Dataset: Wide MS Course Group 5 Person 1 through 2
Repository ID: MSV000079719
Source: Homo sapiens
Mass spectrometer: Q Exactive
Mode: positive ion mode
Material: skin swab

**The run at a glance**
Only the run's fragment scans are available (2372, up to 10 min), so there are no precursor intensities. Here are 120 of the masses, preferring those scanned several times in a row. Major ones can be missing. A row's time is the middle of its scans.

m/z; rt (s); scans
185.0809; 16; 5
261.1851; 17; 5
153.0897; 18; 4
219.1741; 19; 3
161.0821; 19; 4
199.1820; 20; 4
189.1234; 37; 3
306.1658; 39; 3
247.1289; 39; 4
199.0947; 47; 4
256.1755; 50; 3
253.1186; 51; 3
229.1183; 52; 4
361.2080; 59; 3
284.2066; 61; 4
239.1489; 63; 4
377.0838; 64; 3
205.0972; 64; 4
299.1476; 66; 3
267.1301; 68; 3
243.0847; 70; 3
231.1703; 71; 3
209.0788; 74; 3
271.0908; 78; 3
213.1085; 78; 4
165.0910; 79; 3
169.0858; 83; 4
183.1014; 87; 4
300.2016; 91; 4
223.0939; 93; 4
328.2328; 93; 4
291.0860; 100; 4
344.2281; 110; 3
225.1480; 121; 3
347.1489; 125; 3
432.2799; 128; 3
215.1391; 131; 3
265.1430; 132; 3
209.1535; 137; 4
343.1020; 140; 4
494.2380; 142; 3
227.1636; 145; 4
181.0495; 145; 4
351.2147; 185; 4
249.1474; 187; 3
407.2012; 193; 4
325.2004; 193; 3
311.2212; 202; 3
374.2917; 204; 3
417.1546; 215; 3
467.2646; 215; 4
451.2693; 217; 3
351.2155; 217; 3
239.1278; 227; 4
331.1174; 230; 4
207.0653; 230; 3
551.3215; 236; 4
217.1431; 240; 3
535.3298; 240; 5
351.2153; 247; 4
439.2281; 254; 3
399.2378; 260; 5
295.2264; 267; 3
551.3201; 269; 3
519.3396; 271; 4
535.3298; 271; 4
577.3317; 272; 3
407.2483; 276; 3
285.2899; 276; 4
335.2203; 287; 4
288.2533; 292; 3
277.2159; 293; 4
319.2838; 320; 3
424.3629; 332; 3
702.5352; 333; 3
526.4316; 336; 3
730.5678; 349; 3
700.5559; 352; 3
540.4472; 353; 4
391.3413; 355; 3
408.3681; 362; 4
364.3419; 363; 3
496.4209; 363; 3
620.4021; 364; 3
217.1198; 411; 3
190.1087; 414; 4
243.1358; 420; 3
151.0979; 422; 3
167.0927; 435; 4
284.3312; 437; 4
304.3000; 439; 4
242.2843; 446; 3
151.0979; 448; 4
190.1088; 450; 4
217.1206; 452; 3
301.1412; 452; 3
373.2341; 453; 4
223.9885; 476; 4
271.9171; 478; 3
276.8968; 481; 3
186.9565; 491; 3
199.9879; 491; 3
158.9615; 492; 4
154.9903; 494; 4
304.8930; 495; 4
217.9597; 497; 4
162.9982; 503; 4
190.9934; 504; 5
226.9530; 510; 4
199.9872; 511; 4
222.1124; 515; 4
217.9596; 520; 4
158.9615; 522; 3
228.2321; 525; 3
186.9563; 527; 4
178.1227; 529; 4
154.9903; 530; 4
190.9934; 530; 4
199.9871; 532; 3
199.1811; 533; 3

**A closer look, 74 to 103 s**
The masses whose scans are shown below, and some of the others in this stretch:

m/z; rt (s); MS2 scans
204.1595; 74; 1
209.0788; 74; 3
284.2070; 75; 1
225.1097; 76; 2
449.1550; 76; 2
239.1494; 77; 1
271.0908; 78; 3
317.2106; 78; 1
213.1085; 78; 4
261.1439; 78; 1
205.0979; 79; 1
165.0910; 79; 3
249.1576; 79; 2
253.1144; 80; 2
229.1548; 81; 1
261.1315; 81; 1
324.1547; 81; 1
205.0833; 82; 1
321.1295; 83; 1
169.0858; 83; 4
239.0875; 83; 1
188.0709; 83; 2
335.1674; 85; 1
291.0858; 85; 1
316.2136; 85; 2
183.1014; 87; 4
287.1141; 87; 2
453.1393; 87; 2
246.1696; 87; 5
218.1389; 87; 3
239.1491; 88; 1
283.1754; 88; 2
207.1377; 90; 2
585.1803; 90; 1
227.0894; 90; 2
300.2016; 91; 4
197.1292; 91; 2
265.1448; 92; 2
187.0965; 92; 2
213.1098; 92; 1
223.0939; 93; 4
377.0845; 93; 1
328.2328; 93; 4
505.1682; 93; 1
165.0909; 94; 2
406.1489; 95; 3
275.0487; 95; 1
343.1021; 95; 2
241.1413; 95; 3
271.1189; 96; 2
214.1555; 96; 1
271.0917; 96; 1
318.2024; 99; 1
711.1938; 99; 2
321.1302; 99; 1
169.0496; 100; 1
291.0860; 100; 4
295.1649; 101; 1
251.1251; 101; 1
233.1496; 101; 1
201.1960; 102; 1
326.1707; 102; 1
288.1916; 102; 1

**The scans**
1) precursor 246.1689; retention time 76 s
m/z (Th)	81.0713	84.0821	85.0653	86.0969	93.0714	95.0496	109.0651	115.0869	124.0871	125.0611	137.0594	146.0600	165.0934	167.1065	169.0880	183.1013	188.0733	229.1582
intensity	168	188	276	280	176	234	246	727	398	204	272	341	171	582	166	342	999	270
Tentative composition C12H24NO4+. Some main peaks are unassigned, so the spectrum may be mixed.

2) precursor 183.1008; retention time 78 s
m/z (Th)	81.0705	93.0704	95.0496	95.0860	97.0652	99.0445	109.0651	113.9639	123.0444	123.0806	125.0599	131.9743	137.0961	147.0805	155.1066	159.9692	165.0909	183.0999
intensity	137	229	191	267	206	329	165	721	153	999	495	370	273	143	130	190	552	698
Losses from the precursor: H2O to 165.0909, 2 H2O to 147.0805, CH2O2 to 137.0961, C2H4O2 to 123.0806. Small ions: 137.0961 C9H13O+, 125.0599 C7H9O2+, 123.0806 C8H11O+, 123.0444 C7H7O2+, 109.0651 C7H9O+, 99.0445 C5H7O2+, 97.0652 C6H9O+, 95.0860 C7H11+, 95.0496 C6H7O+, 93.0704 C7H9+, 81.0705 C6H9+.

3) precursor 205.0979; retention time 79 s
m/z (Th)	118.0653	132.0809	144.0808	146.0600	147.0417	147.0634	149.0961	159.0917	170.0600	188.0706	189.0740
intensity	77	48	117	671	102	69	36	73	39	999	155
Level 2: Tryptophan | C11H12N2O2 | [M+H]+ | NC(Cc1c[nH]c2ccccc12)C(=O)O The isomer O=C(O)CNCc1c[nH]c2ccccc12 fits about as well. Class: Organoheterocyclic compounds > Indoles and derivatives.
Peaks: 118.0653 = C8H8N+ (C3H5NO2 lost); 132.0809 = C9H10N+ (C2H3NO2 lost); 144.0808 = C10H10N+ (CH3NO2 lost); 146.0600 = C9H8NO+ (C2H5NO lost); 159.0917 = C10H11N2+ (CH2O2 lost); 170.0600 = C11H8NO+ (H2O + NH3 lost); 188.0706 = C11H10NO2+ (NH3 lost)

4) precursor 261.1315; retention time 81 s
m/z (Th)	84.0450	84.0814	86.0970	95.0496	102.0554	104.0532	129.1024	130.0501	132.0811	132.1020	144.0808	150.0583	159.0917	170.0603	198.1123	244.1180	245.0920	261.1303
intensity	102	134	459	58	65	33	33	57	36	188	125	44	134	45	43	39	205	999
Small ions: 132.1020 C6H14NO2+, 132.0811 C9H10N+, 129.1024 C6H13N2O+, 102.0554 C4H8NO2+, 95.0496 C6H7O+, 86.0970 C5H12N+, 84.0814 C5H10N+, 84.0450 C4H6NO+.

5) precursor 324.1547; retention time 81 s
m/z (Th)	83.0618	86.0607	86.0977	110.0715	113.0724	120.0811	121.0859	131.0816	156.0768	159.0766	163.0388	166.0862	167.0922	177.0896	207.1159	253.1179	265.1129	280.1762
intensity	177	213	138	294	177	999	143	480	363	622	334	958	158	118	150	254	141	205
Likely Ala-Ser-Phe, CC(N)C(=O)NC(CO)C(=O)NC(Cc1ccccc1)C(=O)O or a close isomer (C15H21N3O5, [M+H]+). Class: Polypeptides.
Peaks: 86.0607 = C4H8NO+; 110.0715 = C5H8N3+; 120.0811 = C8H10N+; 131.0816 = C5H11N2O2+; 156.0768 = C6H10N3O2+; 159.0766 = C6H11N2O3+; 163.0388 = C9H7O3+; 166.0862 = C9H12NO2+; 177.0896 = C9H11N3O+•; 253.1179 = C12H17N2O4+ (C3H5NO lost)

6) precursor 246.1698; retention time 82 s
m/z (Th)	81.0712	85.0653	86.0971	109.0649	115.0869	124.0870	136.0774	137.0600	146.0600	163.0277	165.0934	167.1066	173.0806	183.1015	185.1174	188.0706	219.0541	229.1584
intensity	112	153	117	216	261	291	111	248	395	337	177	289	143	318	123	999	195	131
Tentative composition C12H24NO4+. Some main peaks are unassigned, so the spectrum may be mixed.

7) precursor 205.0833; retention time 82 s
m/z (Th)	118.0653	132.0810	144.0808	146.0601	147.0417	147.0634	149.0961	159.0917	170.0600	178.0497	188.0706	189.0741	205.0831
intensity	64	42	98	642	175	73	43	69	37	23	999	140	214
Tentative composition C10H14NaO3+. Some main peaks are unassigned, so the spectrum may be mixed.

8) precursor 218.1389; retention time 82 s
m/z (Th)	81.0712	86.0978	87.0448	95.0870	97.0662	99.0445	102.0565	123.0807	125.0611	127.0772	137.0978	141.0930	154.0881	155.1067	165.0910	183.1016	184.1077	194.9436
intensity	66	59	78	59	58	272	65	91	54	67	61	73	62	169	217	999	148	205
The ion is C10H20NO4+. A better scan would help confirm this.
Peaks: 87.0448 = C4H7O2+; 99.0445 = C5H7O2+; 123.0807 = C8H11O+; 155.1067 = C9H15O2+ (CH5NO2 lost); 165.0910 = C10H13O2+ (2 H2O + NH3 lost); 183.1016 = C10H15O3+ (H2O + NH3 lost)

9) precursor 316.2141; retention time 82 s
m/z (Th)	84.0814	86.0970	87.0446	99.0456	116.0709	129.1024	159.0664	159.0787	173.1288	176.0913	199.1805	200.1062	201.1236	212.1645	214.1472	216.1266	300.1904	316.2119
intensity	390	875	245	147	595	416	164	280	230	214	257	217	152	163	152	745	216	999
Tentative composition C16H30NO5+.

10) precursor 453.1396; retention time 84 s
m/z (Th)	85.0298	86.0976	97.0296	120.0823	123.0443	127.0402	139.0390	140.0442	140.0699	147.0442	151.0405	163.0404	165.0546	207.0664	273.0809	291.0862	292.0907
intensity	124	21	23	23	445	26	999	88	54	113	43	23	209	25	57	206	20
Tentatively Catechin 7-O-glucopyranoside, OCC1OC(Oc2cc(O)c3c(c2)OC(c2ccc(O)c(O)c2)C(O)C3)C(O)C(O)C1O or a related isomer (C21H24O11, [M+H]+). Class: Flavonoids.
Peaks: 123.0443 = C7H7O2+; 139.0390 = C7H7O3+; 147.0442 = C9H7O2+; 165.0546 = C9H9O3+; 273.0809 = C8H17O10+; 291.0862 = C15H15O6+

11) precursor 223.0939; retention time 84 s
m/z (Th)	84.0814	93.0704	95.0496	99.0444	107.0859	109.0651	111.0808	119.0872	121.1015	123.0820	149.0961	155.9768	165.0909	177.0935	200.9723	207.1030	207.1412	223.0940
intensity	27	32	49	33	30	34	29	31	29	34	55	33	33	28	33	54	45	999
Small ions: 121.1015 C9H13+, 111.0808 C7H11O+, 109.0651 C7H9O+, 107.0859 C8H11+, 99.0444 C5H7O2+, 95.0496 C6H7O+, 93.0704 C7H9+.

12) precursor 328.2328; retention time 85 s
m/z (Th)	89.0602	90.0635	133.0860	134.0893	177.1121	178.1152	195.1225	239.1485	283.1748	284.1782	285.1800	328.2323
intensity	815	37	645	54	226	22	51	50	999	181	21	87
[M+NH4]+ of C14H30O7; best candidate, uncertain: CCOCCOCCOCCOCCOCCOCCO. Class: Organooxygen compounds.
Peaks: 89.0602 = C4H9O2+; 133.0860 = C6H13O3+; 177.1121 = C8H17O4+; 195.1225 = C8H19O5+; 239.1485 = C10H23O6+ (C4H11NO lost); 283.1748 = C12H27O7+ (C2H7N lost); 328.2323 = precursor
Candidates for C14H30O7 [M+NH4]+, with the chance of each: CCOCCOCCOCCOCCOCCOCCO: 0.62; not listed: 0.38

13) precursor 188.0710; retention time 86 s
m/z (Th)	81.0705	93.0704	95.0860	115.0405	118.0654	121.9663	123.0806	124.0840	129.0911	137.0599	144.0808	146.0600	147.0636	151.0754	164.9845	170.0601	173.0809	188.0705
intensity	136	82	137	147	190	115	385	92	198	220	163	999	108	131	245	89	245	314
Elutes with scan 3, and the two masses fit one molecule, C11H12N2O2, as [M+H]+ there and [M+H-NH3]+ here. The ion is then C11H10NO2+.

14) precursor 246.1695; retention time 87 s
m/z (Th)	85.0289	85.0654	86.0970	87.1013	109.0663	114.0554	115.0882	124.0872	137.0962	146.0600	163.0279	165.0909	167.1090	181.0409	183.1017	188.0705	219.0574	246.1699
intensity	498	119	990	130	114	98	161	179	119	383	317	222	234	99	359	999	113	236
Tentative composition C12H24NO4+.

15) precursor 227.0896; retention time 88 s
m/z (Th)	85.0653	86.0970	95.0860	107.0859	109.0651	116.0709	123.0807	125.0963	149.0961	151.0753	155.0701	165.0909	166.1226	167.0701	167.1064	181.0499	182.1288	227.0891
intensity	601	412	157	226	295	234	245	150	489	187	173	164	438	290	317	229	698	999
Small ions: 125.0963 C8H13O+, 116.0709 C5H10NO2+, 95.0860 C7H11+, 85.0653 C5H9O+.

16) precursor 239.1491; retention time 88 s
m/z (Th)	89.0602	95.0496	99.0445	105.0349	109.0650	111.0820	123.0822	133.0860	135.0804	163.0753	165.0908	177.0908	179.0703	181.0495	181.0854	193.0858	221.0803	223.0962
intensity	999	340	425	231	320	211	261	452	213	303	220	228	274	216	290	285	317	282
Small ions: 133.0860 C6H13O3+, 89.0602 C4H9O2+.

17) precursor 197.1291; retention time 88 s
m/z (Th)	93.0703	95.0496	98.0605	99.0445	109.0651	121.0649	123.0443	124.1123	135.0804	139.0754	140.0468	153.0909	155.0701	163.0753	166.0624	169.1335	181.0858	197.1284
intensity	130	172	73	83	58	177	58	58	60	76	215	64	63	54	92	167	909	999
Tentative composition C10H17N2O2+.

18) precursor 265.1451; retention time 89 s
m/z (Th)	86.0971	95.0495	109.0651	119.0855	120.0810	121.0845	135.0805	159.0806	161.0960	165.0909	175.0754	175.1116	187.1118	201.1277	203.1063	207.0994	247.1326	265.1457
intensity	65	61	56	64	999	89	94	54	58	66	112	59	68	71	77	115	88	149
Small ions: 135.0805 C9H11O+, 120.0810 C8H10N+, 119.0855 C9H11+, 109.0651 C7H9O+, 95.0495 C6H7O+, 86.0971 C5H12N+.

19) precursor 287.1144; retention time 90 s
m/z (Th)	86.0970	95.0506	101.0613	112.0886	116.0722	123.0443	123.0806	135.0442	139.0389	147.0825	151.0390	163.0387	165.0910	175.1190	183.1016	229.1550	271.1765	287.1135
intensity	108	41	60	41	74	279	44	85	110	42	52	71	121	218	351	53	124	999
Small ions: 123.0806 C8H11O+, 123.0443 C7H7O2+, 86.0970 C5H12N+.

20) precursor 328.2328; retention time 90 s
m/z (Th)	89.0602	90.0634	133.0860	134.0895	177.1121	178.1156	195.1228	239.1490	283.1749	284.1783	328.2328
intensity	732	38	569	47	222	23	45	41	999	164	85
[M+NH4]+ of C14H30O7; best candidate, uncertain: CCOCCOCCOCCOCCOCCOCCO. Class: Organooxygen compounds.
Peaks: 89.0602 = C4H9O2+; 133.0860 = C6H13O3+; 177.1121 = C8H17O4+; 195.1228 = C8H19O5+; 239.1490 = C10H23O6+ (C4H11NO lost); 283.1749 = C12H27O7+ (C2H7N lost); 328.2328 = precursor
Candidates for C14H30O7 [M+NH4]+, with the chance of each: CCOCCOCCOCCOCCOCCOCCO: 0.62; not listed: 0.38

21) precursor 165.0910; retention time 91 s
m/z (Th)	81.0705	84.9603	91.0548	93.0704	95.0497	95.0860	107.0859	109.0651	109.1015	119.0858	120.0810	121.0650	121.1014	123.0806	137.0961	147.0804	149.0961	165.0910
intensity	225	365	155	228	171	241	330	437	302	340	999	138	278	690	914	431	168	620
Losses from the precursor: H2O to 147.0804, CO to 137.0961, C2H2O to 123.0806, CH2O2 to 119.0858. Small ions: 149.0961 C10H13O+, 137.0961 C9H13O+, 123.0806 C8H11O+, 121.1014 C9H13+, 121.0650 C8H9O+, 120.0810 C8H10N+, 119.0858 C9H11+, 109.1015 C8H13+, 109.0651 C7H9O+, 107.0859 C8H11+, 95.0860 C7H11+, 95.0497 C6H7O+, 93.0704 C7H9+, 91.0548 C7H7+, 81.0705 C6H9+.

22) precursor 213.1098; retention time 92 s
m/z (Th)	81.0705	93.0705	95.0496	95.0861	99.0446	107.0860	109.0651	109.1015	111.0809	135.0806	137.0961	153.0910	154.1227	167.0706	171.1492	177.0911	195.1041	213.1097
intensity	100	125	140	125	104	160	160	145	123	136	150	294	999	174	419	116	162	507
Tentative composition C9H18NaO4+. The call may need more than this one scan.

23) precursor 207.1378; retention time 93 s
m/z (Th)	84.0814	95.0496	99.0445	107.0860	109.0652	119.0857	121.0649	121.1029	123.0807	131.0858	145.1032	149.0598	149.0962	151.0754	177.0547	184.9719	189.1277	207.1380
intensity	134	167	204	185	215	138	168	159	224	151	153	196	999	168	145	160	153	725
Losses from the precursor: H2O to 189.1277, C4H8 to 151.0754. Small ions: 149.0962 C10H13O+, 131.0858 C10H11+, 123.0807 C8H11O+, 121.0649 C8H9O+, 119.0857 C9H11+, 109.0652 C7H9O+, 107.0860 C8H11+, 99.0445 C5H7O2+, 95.0496 C6H7O+, 84.0814 C5H10N+.

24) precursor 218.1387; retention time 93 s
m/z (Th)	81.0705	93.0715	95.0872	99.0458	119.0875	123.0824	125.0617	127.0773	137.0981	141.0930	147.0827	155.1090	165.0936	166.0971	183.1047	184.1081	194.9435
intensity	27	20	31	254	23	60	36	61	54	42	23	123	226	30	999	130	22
The ion is C10H20NO4+. Another ion of the same compound would help confirm this.

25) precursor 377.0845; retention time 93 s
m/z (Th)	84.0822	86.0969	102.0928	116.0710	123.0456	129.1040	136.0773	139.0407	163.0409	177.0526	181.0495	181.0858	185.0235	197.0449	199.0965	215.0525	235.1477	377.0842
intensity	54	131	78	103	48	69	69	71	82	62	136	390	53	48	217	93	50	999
Small ions: 116.0710 C5H10NO2+, 86.0969 C5H12N+.

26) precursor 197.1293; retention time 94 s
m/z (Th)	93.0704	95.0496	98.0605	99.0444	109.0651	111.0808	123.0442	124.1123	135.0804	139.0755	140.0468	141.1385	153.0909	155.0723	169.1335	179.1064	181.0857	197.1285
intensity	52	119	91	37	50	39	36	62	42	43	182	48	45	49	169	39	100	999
Tentative composition C10H17N2O2+.
Peaks: 93.0704 = C7H9+; 95.0496 = C6H7O+; 98.0605 = C5H8NO+ (C5H9NO lost); 99.0444 = C5H7O2+ (C5H10N2 lost); 109.0651 = C7H9O+ (C3H8N2O lost); 111.0808 = C7H11O+ (C3H6N2O lost); 123.0442 = C7H7O2+ (C3H10N2 lost); 124.1123 = C8H14N+ (C2H3NO2 lost); 135.0804 = C9H11O+ (CH6N2O lost); 139.0755 = C8H11O2+ (C2H6N2 lost); 141.1385 = C8H17N2+ (C2O2 lost); 153.0909 = C9H13O2+ (CH4N2 lost); 169.1335 = C9H17N2O+ (CO lost); 197.1285 = precursor

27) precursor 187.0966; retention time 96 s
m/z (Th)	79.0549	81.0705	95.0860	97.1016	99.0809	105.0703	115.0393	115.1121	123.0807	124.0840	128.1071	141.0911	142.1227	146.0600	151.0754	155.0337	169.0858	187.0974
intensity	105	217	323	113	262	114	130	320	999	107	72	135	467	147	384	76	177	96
Likely formula C9H14O4 ([M+H]+, ion C9H15O4+).
Peaks: 79.0549 = C6H7+; 81.0705 = C6H9+; 95.0860 = C7H11+ (C2H4O4 lost); 97.1016 = C7H13+ (C2H2O4 lost); 99.0809 = C6H11O+ (C3H4O3 lost); 105.0703 = C8H9+; 115.0393 = C5H7O3+ (C4H8O lost); 115.1121 = C7H15O+ (C2O3 lost); 123.0807 = C8H11O+ (CH2O2 + H2O lost); 141.0911 = C8H13O2+ (CH2O2 lost); 151.0754 = C9H11O2+ (2 H2O lost); 169.0858 = C9H13O3+ (H2O lost); 187.0974 = precursor

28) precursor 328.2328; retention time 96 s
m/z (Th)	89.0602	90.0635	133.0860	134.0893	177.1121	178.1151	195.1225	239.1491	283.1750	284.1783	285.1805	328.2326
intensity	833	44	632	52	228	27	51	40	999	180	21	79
[M+NH4]+ of C14H30O7; best candidate, uncertain: CCOCCOCCOCCOCCOCCOCCO. Class: Organooxygen compounds.
Peaks: 89.0602 = C4H9O2+; 133.0860 = C6H13O3+; 177.1121 = C8H17O4+; 195.1225 = C8H19O5+; 283.1750 = C12H27O7+ (C2H7N lost); 328.2326 = precursor
Candidates for C14H30O7 [M+NH4]+, with the chance of each: CCOCCOCCOCCOCCOCCOCCO: 0.62; not listed: 0.38

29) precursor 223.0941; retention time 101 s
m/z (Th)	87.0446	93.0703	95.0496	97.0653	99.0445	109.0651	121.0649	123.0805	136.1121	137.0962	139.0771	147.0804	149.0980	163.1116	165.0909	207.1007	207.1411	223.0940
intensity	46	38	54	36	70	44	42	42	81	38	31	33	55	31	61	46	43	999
Small ions: 137.0962 C9H13O+, 123.0805 C8H11O+, 109.0651 C7H9O+, 99.0445 C5H7O2+, 97.0653 C6H9O+, 95.0496 C6H7O+, 93.0703 C7H9+, 87.0446 C4H7O2+.

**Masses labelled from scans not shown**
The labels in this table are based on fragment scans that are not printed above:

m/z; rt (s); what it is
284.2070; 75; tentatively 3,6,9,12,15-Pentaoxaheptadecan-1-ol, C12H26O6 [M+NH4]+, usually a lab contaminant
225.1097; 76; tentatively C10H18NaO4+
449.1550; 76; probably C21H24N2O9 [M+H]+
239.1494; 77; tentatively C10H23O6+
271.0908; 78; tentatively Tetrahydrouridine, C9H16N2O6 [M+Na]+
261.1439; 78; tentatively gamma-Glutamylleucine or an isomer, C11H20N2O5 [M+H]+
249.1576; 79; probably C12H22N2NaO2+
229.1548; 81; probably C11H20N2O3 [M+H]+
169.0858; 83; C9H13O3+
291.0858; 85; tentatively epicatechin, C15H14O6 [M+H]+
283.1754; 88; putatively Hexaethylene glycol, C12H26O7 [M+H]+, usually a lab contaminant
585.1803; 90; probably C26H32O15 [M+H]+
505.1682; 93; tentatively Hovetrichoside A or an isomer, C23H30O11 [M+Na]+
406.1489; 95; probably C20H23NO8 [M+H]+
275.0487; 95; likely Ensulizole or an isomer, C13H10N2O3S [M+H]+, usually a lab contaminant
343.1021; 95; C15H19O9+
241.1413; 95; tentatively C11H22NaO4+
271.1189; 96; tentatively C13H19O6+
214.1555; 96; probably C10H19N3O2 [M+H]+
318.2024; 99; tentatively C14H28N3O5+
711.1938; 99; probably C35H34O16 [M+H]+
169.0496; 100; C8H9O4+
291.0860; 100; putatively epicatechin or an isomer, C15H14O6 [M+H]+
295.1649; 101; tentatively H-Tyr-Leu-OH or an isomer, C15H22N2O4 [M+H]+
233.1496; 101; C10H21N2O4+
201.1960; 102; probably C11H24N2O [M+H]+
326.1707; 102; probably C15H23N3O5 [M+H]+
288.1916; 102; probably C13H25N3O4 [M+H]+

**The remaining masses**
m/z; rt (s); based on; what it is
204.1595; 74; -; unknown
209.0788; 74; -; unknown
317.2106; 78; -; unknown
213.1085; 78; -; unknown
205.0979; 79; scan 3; putatively Tryptophan or an isomer, C11H12N2O2 [M+H]+
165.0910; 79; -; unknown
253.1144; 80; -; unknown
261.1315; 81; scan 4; unknown
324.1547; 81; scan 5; likely Ala-Ser-Phe or an isomer, C15H21N3O5 [M+H]+
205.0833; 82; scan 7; tentatively C10H14NaO3+ (the spectrum may be mixed)
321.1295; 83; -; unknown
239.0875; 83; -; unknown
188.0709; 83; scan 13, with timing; probably [M+H-NH3]+ of the molecule that gives 205.0979 (putatively Tryptophan or an isomer)
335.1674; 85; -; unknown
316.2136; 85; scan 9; tentatively C16H30NO5+
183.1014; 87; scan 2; unknown
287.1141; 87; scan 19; unknown
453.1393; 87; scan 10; tentatively Catechin 7-O-glucopyranoside or an isomer, C21H24O11 [M+H]+
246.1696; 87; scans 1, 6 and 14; tentatively C12H24NO4+ (the spectrum may be mixed)
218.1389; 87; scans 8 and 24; probably C10H20NO4+
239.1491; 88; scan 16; unknown
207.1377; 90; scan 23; unknown
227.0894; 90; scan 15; unknown
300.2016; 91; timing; probably [M+NH4]+ of the molecule that gives 283.1754 (putatively Hexaethylene glycol), usually a lab contaminant
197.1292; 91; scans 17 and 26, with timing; probably [M+H-NH3]+ of the molecule that gives 214.1555 (C10H19N3O2)
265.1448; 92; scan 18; unknown
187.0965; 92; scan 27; probably C9H14O4 [M+H]+
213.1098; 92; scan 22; tentatively C9H18NaO4+
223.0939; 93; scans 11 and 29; unknown
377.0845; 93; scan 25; unknown
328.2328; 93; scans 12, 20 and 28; tentatively CCOCCOCCOCCOCCOCCOCCO, C14H30O7 [M+NH4]+, usually a lab contaminant
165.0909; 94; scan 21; unknown
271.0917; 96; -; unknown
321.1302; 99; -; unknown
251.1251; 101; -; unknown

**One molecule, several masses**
- At 79 s, 2 masses probably come from one molecule, putatively Tryptophan or an isomer (C11H12N2O2): 205.0979 [M+H]+ and 188.0709 [M+H-NH3]+.
- At 88 s, 2 masses probably come from one molecule, putatively Hexaethylene glycol (C12H26O7), usually a lab contaminant: 283.1754 [M+H]+ and 300.2016 [M+NH4]+.
- At 96 s, 2 masses probably come from one molecule, C10H19N3O2: 214.1555 [M+H]+ and 197.1292 [M+H-NH3]+.